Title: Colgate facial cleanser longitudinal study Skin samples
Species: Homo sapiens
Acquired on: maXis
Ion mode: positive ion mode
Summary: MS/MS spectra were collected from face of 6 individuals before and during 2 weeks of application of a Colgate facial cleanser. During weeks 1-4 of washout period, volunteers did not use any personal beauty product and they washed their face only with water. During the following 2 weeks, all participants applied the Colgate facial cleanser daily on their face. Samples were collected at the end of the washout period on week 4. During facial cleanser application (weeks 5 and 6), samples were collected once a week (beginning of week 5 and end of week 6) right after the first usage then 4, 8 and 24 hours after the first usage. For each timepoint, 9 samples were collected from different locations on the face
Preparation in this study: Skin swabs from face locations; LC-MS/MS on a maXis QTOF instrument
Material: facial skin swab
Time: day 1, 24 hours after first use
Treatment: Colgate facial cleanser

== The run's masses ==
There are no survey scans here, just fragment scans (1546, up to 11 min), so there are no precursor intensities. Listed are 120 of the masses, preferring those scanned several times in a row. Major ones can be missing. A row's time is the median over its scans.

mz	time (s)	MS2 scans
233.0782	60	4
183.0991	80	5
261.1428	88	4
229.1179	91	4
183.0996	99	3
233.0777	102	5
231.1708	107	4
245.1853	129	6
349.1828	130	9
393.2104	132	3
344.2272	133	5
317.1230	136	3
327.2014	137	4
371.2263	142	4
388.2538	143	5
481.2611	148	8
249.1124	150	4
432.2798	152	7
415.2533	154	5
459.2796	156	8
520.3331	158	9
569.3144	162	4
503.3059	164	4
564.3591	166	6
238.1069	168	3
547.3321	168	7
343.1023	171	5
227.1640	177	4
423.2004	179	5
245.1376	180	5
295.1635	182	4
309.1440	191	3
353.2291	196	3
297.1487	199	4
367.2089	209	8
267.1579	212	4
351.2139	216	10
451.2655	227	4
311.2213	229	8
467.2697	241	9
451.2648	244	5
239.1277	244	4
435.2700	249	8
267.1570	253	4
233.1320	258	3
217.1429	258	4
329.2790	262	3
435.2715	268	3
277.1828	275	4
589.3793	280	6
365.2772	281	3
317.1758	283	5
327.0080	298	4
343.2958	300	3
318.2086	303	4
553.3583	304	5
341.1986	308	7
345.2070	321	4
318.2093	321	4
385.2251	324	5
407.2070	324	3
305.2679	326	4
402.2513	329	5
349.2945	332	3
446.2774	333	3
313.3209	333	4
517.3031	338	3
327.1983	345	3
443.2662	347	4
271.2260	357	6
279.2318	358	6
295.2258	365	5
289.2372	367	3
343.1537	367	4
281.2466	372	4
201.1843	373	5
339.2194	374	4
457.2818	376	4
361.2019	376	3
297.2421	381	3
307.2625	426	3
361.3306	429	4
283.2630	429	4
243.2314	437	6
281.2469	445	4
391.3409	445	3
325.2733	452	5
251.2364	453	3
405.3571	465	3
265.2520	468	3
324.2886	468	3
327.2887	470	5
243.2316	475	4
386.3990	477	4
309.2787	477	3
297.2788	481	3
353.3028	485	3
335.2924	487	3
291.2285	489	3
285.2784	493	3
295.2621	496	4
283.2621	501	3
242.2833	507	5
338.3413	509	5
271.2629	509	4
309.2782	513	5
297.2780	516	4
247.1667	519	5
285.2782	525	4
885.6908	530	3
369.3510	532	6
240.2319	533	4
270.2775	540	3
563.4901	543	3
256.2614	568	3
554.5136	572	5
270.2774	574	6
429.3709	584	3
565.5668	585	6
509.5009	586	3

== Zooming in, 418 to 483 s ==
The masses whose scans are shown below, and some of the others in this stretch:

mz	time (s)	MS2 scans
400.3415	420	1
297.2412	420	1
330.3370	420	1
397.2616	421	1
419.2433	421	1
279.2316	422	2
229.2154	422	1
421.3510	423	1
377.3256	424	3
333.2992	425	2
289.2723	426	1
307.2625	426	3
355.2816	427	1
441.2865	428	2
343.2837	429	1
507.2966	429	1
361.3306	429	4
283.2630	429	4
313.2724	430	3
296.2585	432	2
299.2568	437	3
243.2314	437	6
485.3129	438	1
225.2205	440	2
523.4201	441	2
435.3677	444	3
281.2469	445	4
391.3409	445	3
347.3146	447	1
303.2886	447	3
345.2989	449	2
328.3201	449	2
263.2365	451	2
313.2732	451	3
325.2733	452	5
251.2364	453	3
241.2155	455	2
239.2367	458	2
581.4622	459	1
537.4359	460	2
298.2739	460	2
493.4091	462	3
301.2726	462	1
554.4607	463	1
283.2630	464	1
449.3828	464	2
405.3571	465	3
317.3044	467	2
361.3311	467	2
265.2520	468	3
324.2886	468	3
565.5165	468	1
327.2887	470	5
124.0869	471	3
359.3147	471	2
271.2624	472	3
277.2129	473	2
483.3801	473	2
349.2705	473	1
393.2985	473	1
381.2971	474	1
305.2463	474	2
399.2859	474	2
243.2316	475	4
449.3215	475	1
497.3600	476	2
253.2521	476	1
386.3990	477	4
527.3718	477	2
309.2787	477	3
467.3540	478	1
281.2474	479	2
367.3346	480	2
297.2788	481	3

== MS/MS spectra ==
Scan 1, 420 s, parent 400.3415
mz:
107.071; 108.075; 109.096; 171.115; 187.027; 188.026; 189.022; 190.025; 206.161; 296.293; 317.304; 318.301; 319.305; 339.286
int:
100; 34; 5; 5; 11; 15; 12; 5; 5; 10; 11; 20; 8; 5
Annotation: Best ion formula, uncertain: C23H46NO4+.
Assigned peaks: m/z 339.286 C21H39O3+ (C2H7NO lost); m/z 318.301 C18H40NO3+ (C5H6O lost); m/z 317.304 C19H41O3+ (C4H5NO lost); m/z 296.293 C19H38NO+; m/z 107.071 C4H11O3+

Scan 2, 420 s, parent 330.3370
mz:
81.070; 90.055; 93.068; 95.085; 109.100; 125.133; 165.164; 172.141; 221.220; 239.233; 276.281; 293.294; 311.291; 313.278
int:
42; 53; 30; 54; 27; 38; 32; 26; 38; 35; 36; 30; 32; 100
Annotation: Small ions: 125.133 C9H17+, 95.085 C7H11+, 90.055 C3H8NO2+, 81.070 C6H9+.

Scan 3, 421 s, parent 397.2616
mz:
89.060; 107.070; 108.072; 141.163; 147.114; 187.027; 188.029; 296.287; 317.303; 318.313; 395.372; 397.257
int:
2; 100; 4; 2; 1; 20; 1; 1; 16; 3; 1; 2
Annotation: [M+H]+ of C19H40O6S; a weak lead is 2-(2-pentadecoxyethoxy)ethyl hydrogen sulfate, CCCCCCCCCCCCCCCOCCOCCOS(=O)(=O)O or something close to it.
Assigned peaks: m/z 397.257 C19H41O6S+ (precursor); m/z 317.303 C19H41O3+ (SO3 lost); m/z 187.027 C4H11O6S+; m/z 107.070 C4H11O3+

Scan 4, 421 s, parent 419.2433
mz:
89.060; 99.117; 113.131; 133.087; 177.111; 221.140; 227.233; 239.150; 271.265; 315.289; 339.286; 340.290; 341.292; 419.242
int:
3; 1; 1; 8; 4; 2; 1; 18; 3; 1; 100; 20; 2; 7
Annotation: Comes out with scan 3, and the two masses fit one molecule, C19H40O6S, as [M+H]+ there and [M+Na]+ here. So this ion is probably C19H40NaO6S+.
Structure candidates for C19H40O6S [M+Na]+, most likely first: 2-(2-pentadecoxyethoxy)ethyl hydrogen sulfate, CCCCCCCCCCCCCCCOCCOCCOS(=O)(=O)O (20%); 1,3-bis(2-ethylhexoxy)propan-2-yl hydrogen sulfate, CCCCC(CC)COCC(COCC(CC)CCCC)OS(=O)(=O)O (7%); [(2R)-3-hexadecoxy-2-hydroxypropyl] hydrogen sulfate, CCCCCCCCCCCCCCCCOCC(O)COS(=O)(=O)O (6%); 1,3-bis(6-methylheptoxy)propan-2-yl hydrogen sulfate, CC(C)CCCCCOCC(COCCCCCC(C)C)OS(=O)(=O)O (5%); not listed (62%)
Assigned peaks: m/z 419.242 C19H40NaO6S+ (precursor); m/z 339.286 C19H40NaO3+ (SO3 lost); m/z 239.150 C10H23O6+; m/z 177.111 C8H17O4+; m/z 133.087 C6H13O3+

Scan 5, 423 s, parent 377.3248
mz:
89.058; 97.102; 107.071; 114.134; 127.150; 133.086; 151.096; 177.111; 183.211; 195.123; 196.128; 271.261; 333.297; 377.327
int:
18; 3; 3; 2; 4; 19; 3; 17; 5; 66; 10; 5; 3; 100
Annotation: Likely formula C21H44O5 ([M+H]+, ion C21H45O5+). Likely class: Organooxygen compounds.
Structure candidates for C21H44O5 [M+H]+, most likely first: 2-[2-[2-(2-tridecoxyethoxy)ethoxy]ethoxy]ethanol, CCCCCCCCCCCCCOCCOCCOCCOCCO (43%); 2-[2-[2-[2-(11-methyldodecoxy)ethoxy]ethoxy]ethoxy]ethanol, CC(C)CCCCCCCCCCOCCOCCOCCOCCO (5%); not listed (52%)
Assigned peaks: m/z 377.327 C21H45O5+ (precursor); m/z 271.261 C17H35O2+; m/z 195.123 C8H19O5+; m/z 183.211 C13H27+; m/z 107.071 C4H11O3+; m/z 97.102 C7H13+

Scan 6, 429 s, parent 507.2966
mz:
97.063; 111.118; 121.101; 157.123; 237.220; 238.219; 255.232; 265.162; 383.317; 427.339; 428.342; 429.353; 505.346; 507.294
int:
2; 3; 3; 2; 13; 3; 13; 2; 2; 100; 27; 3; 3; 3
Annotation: [M+Na]+ of C23H48O8S; a weak lead is CCCCCCCCCCCCCCCOCCOCCOCCOCCOS(=O)(=O)O or something close to it. Likely class: Organic sulfuric acids and derivatives.
Assigned peaks: m/z 507.294 C23H48NaO8S+ (precursor); m/z 427.339 C23H48NaO5+ (SO3 lost); m/z 255.232 C16H31O2+

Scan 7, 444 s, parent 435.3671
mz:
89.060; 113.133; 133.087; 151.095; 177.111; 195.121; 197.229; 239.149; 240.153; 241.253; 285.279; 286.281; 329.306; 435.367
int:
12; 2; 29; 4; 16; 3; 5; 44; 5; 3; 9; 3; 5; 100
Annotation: Level 3: related to the [M+H]+ ion of Laureth-5, CCCCCCCCCCCCOCCOCCOCCOCCOCCO, with +C2H4 (+28.0313 Da). (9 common, 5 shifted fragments) That gives C24H50O6 ([M+H]+). Probably C2H4 more (chain two carbons longer, or two methyls); the site is not known. Treat the relationship as a lead only.
Assigned peaks: m/z 435.367 C24H51O6+ (precursor); m/z 239.149 C10H23O6+; m/z 195.121 C8H19O5+; m/z 151.095 C6H15O4+; m/z 113.133 C8H17+

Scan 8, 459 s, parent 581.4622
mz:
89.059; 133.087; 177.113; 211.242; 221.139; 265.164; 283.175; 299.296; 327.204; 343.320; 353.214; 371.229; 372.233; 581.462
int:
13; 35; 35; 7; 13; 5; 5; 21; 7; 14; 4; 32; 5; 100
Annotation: Likely formula C31H64O9 ([M+H]+, ion C31H65O9+).
Structure candidates for C31H64O9 [M+H]+, most likely first: CCCCCCCCCCCCCCCOCCOCCOCCOCCOCCOCCOCCOCCO (28%); not listed (72%)
Assigned peaks: m/z 581.462 C31H65O9+ (precursor); m/z 371.229 C16H35O9+; m/z 353.214 C16H33O8+; m/z 343.320 C21H43O3+; m/z 299.296 C19H39O2+; m/z 283.175 C12H27O7+; m/z 265.164 C12H25O6+; m/z 211.242 C15H31+

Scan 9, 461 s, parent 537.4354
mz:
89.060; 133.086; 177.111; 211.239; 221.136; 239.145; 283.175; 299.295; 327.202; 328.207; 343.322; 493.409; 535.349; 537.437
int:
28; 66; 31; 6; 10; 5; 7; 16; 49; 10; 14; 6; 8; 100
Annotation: Likely formula C29H60O8 ([M+H]+, ion C29H61O8+). Likely class: Organooxygen compounds.
Structure candidates for C29H60O8 [M+H]+, most likely first: CCCCCCCCCCCCCCCOCCOCCOCCOCCOCCOCCOCCO (29%); not listed (71%)
Assigned peaks: m/z 537.437 C29H61O8+ (precursor); m/z 493.409 C27H57O7+ (C2H4O lost); m/z 343.322 C21H43O3+; m/z 327.202 C14H31O8+; m/z 299.295 C19H39O2+; m/z 283.175 C12H27O7+

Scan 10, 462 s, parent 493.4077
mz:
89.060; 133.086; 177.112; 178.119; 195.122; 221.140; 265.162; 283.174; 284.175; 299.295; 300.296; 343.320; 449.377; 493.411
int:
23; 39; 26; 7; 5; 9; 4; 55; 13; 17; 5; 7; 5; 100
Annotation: Likely formula C27H56O7 ([M+H]+, ion C27H57O7+). Likely class: Organooxygen compounds.
Structure candidates for C27H56O7 [M+H]+, most likely first: CCCCCCCCCCCCCCCOCCOCCOCCOCCOCCOCCO (45%); CC(C)CCCC(C)CCCC(C)CCOCCOCCOCCOCCOCCOCCO (4%); not listed (51%)
Assigned peaks: m/z 493.411 C27H57O7+ (precursor); m/z 343.320 C21H43O3+; m/z 299.295 C19H39O2+; m/z 283.174 C12H27O7+; m/z 265.162 C12H25O6+; m/z 195.122 C8H19O5+

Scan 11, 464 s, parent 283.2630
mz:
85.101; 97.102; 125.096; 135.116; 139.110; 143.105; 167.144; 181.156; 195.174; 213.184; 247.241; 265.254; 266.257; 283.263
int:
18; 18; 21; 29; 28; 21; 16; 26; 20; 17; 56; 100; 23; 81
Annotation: Tentatively the lipid FA 18:1 (C18H34O2, [M+H]+).
Assigned peaks: m/z 283.263 C18H35O2+ (precursor); m/z 265.254 C18H33O+ (H2O lost); m/z 247.241 C18H31+ (2 H2O lost); m/z 213.184 C13H25O2+ (C5H10 lost); m/z 195.174 C13H23O+ (C5H12O lost); m/z 167.144 C11H19O+; m/z 143.105 C8H15O2+; m/z 135.116 C10H15+; m/z 125.096 C8H13O+; m/z 97.102 C7H13+; m/z 85.101 C6H13+

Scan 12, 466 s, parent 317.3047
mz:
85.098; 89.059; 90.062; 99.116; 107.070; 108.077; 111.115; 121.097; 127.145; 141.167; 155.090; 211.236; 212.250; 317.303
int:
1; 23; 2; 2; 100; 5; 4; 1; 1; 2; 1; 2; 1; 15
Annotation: Likely formula C19H40O3 ([M+H]+, ion C19H41O3+).
Structure candidates for C19H40O3 [M+H]+, most likely first: 2-(2-pentadecoxyethoxy)ethanol, CCCCCCCCCCCCCCCOCCOCCO (50%); 2-[2-(3,7,11-trimethyldodecoxy)ethoxy]ethanol, CC(C)CCCC(C)CCCC(C)CCOCCOCCO (4%); not listed (46%)
Assigned peaks: m/z 317.303 C19H41O3+ (precursor); m/z 107.070 C4H11O3+

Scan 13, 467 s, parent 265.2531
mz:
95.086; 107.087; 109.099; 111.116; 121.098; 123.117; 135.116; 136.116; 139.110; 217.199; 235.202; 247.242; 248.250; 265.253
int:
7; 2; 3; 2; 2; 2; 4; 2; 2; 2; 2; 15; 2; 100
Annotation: Elutes with scan 11, and together they fit one molecule, C18H34O2, as [M+H]+ there and [M+H-H2O]+ here. The ion is then C18H33O+.
Assigned peaks: m/z 265.253 C18H33O+ (precursor); m/z 247.242 C18H31+ (H2O lost); m/z 135.116 C10H15+; m/z 123.117 C9H15+; m/z 111.116 C8H15+; m/z 95.086 C7H11+

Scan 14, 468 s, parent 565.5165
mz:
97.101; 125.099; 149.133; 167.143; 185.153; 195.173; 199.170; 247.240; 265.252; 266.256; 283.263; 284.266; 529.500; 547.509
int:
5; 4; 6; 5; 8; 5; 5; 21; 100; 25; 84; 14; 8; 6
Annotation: Appears at about the same time as scan 11, and together they fit one molecule, C18H34O2, as [M+H]+ there and [2M+H]+ here. That would make the ion C36H69O4+.
Assigned peaks: m/z 547.509 C36H67O3+ (H2O lost); m/z 529.500 C36H65O2+ (2 H2O lost); m/z 283.263 C18H35O2+; m/z 265.252 C18H33O+; m/z 247.240 C18H31+; m/z 199.170 C12H23O2+; m/z 195.173 C13H23O+; m/z 185.153 C11H21O2+; m/z 167.143 C11H19O+; m/z 149.133 C11H17+; m/z 97.101 C7H13+

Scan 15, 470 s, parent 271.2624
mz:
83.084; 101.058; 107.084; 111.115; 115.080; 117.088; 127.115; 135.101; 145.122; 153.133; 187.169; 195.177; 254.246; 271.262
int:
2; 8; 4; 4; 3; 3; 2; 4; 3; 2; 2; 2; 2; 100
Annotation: The ion is C17H35O2+.

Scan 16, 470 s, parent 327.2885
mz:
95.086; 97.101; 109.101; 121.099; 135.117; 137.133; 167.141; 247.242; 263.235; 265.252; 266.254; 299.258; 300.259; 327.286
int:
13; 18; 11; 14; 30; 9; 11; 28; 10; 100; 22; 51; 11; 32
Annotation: The ion is C20H39O3+.
Assigned peaks: m/z 327.286 C20H39O3+ (precursor); m/z 299.258 C18H35O3+ (C2H4 lost); m/z 265.252 C18H33O+ (C2H6O2 lost); m/z 263.235 C18H31O+; m/z 247.242 C18H31+; m/z 137.133 C10H17+; m/z 135.117 C10H15+; m/z 109.101 C8H13+; m/z 97.101 C7H13+; m/z 95.086 C7H11+

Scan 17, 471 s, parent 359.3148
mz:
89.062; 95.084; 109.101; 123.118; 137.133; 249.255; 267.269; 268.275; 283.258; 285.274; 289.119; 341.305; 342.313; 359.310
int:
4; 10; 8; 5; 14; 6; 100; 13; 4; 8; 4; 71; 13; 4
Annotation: Probably MG 18:0, C21H42O4, as [M+H]+.
Assigned peaks: m/z 341.305 C21H41O3+ (H2O lost); m/z 267.269 C18H35O+ (C3H8O3 lost); m/z 137.133 C10H17+; m/z 123.118 C9H15+; m/z 109.101 C8H13+

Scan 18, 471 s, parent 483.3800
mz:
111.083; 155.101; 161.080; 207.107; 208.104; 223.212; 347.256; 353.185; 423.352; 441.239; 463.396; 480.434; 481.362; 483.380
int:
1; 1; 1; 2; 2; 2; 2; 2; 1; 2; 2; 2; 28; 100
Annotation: Best ion formula, uncertain: C30H52NaO3+. A better scan would help confirm this.

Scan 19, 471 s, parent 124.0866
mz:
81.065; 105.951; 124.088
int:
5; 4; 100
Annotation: Best ion formula, uncertain: C6H10N3+. A better scan would help confirm this.

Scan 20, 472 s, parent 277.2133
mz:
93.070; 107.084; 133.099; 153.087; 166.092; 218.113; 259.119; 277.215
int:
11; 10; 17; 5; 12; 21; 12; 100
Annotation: The ion is C16H30NaO2+. Another ion of the same compound would help confirm this.

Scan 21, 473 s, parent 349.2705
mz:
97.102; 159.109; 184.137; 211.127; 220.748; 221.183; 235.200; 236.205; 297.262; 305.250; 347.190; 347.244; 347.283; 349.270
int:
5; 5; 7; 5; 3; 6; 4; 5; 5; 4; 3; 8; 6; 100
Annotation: Best ion formula, uncertain: C22H37O3+. A better scan would help confirm this.

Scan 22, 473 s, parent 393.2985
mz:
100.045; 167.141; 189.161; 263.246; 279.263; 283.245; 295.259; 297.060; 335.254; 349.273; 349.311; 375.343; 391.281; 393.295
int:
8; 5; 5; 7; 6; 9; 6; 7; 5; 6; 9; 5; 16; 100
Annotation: Mass differences fit CO2 to 349.311.

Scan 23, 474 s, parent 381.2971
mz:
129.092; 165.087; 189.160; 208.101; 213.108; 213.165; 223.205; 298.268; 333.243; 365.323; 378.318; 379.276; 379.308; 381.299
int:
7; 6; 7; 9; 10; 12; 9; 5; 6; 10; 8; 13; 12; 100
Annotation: Elutes with scan 17, and together they fit one molecule, C21H42O4, as [M+H]+ there and [M+Na]+ here. So this ion is probably C21H42NaO4+.

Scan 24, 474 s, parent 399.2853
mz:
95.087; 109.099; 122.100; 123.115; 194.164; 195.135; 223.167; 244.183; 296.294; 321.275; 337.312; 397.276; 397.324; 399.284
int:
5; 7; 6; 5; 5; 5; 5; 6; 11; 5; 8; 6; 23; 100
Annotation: Best ion formula, uncertain: C24H40NaO3+. Another ion of the same compound would help confirm this.

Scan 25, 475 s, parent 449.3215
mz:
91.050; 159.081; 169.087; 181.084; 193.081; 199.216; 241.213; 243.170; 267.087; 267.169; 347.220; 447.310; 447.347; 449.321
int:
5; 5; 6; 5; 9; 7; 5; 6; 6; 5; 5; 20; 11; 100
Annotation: Best ion formula, uncertain: C27H45O5+. A better scan would help confirm this.

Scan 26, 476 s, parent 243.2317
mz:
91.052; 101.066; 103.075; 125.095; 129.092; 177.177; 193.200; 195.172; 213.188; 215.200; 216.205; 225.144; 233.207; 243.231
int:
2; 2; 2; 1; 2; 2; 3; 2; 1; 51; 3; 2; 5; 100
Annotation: Likely formula C15H30O2 ([M+H]+, ion C15H31O2+). Likely class: Fatty Acyls.
Structure candidates for C15H30O2 [M+H]+, most likely first: Ethyl tridecanoate, CCCCCCCCCCCCC(=O)OCC (36%); not listed (64%)
Assigned peaks: m/z 243.231 C15H31O2+ (precursor); m/z 215.200 C13H27O2+ (C2H4 lost); m/z 129.092 C7H13O2+

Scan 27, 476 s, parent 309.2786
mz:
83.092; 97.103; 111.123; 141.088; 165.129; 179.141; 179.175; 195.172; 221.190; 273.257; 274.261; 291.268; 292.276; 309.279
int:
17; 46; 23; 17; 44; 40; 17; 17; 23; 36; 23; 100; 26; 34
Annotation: The ion is C20H37O2+.

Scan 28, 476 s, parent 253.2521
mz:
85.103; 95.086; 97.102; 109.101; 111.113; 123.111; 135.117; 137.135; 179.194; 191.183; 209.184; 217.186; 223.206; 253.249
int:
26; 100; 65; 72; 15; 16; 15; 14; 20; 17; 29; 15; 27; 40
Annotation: The ion is C17H33O+. A better scan would help confirm this.
Structure candidates for C17H32O [M+H]+, most likely first: heptadec-10-en-2-one, CCCCCCC=CCCCCCCCC(C)=O (14%); heptadec-6-en-2-one, CCCCCCCCCCC=CCCCC(C)=O (5%); 15-Methylhexadec-10-en-2-one, CC(=O)CCCCCCCC=CCCCC(C)C (3%); not listed (78%)
Assigned peaks: m/z 223.206 C15H27O+ (C2H6 lost); m/z 135.117 C10H15+; m/z 109.101 C8H13+; m/z 97.102 C7H13+; m/z 95.086 C7H11+

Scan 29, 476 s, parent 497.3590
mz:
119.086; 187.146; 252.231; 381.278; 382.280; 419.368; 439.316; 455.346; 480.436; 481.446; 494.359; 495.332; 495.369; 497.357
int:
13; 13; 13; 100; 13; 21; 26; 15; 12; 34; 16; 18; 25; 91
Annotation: The ion is C30H50NaO4+. A better scan would help confirm this.

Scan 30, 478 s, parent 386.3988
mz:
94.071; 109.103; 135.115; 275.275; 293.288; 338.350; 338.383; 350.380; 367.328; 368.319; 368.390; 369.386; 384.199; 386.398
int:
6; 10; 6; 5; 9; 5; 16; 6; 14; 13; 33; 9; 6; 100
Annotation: Best ion formula, uncertain: C24H52NO2+.

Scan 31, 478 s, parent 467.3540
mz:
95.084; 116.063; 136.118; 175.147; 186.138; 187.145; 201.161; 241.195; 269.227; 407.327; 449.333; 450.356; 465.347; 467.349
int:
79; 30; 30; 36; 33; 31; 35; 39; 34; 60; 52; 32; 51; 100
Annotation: Best ion formula, uncertain: C31H47O3+. A better scan would help confirm this. Much of the strong signal is not assigned to this ion.

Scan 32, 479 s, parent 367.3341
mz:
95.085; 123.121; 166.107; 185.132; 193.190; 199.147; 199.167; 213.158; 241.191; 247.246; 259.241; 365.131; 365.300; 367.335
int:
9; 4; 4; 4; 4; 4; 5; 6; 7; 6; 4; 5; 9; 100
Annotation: The ion is C27H43+. A better scan would help confirm this.

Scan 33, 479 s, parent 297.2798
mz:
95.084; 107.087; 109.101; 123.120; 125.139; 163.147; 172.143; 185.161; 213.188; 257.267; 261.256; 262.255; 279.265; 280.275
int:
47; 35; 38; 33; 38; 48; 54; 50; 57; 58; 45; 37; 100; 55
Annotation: Small ions: 109.101 C8H13+.

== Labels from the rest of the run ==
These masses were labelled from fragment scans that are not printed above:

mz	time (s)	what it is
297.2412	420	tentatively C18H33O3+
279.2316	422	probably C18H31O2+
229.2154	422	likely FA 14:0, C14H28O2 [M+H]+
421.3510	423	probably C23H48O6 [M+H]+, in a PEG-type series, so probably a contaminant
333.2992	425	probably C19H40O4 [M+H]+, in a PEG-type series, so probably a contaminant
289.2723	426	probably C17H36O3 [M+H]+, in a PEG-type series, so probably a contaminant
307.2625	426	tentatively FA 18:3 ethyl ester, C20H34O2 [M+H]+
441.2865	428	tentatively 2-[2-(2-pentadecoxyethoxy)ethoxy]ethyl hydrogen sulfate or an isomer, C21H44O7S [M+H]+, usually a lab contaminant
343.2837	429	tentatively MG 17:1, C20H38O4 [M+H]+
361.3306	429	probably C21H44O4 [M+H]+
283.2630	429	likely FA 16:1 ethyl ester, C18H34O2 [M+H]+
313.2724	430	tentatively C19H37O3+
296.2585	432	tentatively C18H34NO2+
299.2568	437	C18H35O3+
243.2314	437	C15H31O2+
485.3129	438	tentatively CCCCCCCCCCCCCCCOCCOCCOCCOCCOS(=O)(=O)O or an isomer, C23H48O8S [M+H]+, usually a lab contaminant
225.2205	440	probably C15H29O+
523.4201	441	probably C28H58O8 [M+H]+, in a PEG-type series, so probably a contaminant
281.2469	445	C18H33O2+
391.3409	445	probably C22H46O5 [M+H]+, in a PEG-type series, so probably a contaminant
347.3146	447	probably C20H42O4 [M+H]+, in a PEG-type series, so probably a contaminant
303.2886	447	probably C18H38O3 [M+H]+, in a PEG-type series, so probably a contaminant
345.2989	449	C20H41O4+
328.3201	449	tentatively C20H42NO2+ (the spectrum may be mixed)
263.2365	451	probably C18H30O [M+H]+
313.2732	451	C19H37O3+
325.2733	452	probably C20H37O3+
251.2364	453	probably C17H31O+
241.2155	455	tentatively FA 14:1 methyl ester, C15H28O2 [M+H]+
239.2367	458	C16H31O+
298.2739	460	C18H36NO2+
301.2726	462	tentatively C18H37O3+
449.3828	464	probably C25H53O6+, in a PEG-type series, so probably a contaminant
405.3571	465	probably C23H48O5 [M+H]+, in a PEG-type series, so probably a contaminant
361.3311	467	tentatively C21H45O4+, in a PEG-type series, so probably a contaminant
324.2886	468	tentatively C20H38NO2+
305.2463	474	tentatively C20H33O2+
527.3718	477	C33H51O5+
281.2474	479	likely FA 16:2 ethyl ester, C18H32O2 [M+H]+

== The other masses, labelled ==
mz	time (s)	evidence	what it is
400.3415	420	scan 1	tentatively C23H46NO4+
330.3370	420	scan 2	unlabelled
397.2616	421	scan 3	tentatively 2-(2-pentadecoxyethoxy)ethyl hydrogen sulfate or an isomer, C19H40O6S [M+H]+, usually a lab contaminant
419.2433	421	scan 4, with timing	probably [M+Na]+ of the molecule that gives 397.2616 (C19H40O6S), usually a lab contaminant
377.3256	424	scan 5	probably C21H44O5 [M+H]+, in a PEG-type series, so probably a contaminant
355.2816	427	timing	probably [M+Na]+ of the molecule that gives 333.2992 (C19H40O4), in a PEG-type series, so probably a contaminant
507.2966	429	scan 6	tentatively CCCCCCCCCCCCCCCOCCOCCOCCOCCOS(=O)(=O)O or an isomer, C23H48O8S [M+Na]+, usually a lab contaminant
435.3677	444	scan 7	probably C24H50O6 [M+H]+, in a PEG-type series, so probably a contaminant
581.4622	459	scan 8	probably C31H64O9 [M+H]+, in a PEG-type series, so probably a contaminant
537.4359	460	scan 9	probably C29H60O8 [M+H]+, in a PEG-type series, so probably a contaminant
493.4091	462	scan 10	probably C27H56O7 [M+H]+, in a PEG-type series, so probably a contaminant
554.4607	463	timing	probably [M+NH4]+ of the molecule that gives 537.4359 (C29H60O8), in a PEG-type series, so probably a contaminant
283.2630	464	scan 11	tentatively FA 18:1, C18H34O2 [M+H]+
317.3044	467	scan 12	probably C19H40O3 [M+H]+, in a PEG-type series, so probably a contaminant
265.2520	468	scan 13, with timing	probably [M+H-H2O]+ of the molecule that gives 283.2630 (tentatively FA 18:1)
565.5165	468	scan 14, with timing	probably [2M+H]+ of the molecule that gives 283.2630 (tentatively FA 18:1)
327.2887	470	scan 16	C20H39O3+
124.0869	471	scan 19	tentatively C6H10N3+
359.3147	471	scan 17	likely MG 18:0, C21H42O4 [M+H]+
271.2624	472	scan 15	probably C17H35O2+
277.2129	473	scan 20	probably C16H30NaO2+
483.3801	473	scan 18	tentatively C30H52NaO3+
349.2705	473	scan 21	tentatively C22H37O3+
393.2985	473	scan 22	unlabelled
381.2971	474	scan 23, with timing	probably [M+Na]+ of the molecule that gives 359.3147 (likely MG 18:0)
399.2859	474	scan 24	tentatively C24H40NaO3+
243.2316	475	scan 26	probably C15H30O2 [M+H]+
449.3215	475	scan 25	tentatively C27H45O5+
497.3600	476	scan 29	probably C30H50NaO4+
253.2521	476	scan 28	probably C17H33O+
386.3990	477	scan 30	tentatively C24H52NO2+
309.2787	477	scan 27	probably C20H37O2+
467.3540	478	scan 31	tentatively C31H47O3+ (the spectrum may be mixed)
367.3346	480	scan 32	probably C27H43+
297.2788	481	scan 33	unlabelled

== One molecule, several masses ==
- At 421 s, 2 masses probably come from one molecule, tentatively 2-(2-pentadecoxyethoxy)ethyl hydrogen sulfate or an isomer (C19H40O6S), usually a lab contaminant: 397.2616 [M+H]+ and 419.2433 [M+Na]+.
- At 425 s, 2 masses probably come from one molecule, C19H40O4, in a PEG-type series, so probably a contaminant: 333.2992 [M+H]+ and 355.2816 [M+Na]+.
- At 460 s, 2 masses probably come from one molecule, C29H60O8, in a PEG-type series, so probably a contaminant: 537.4359 [M+H]+ and 554.4607 [M+NH4]+.
- At 464 s, 3 masses probably come from one molecule, tentatively FA 18:1 (C18H34O2): 283.2630 [M+H]+, 265.2520 [M+H-H2O]+ and 565.5165 [2M+H]+.
- At 471 s, 2 masses probably come from one molecule, likely MG 18:0 (C21H42O4): 359.3147 [M+H]+ and 381.2971 [M+Na]+.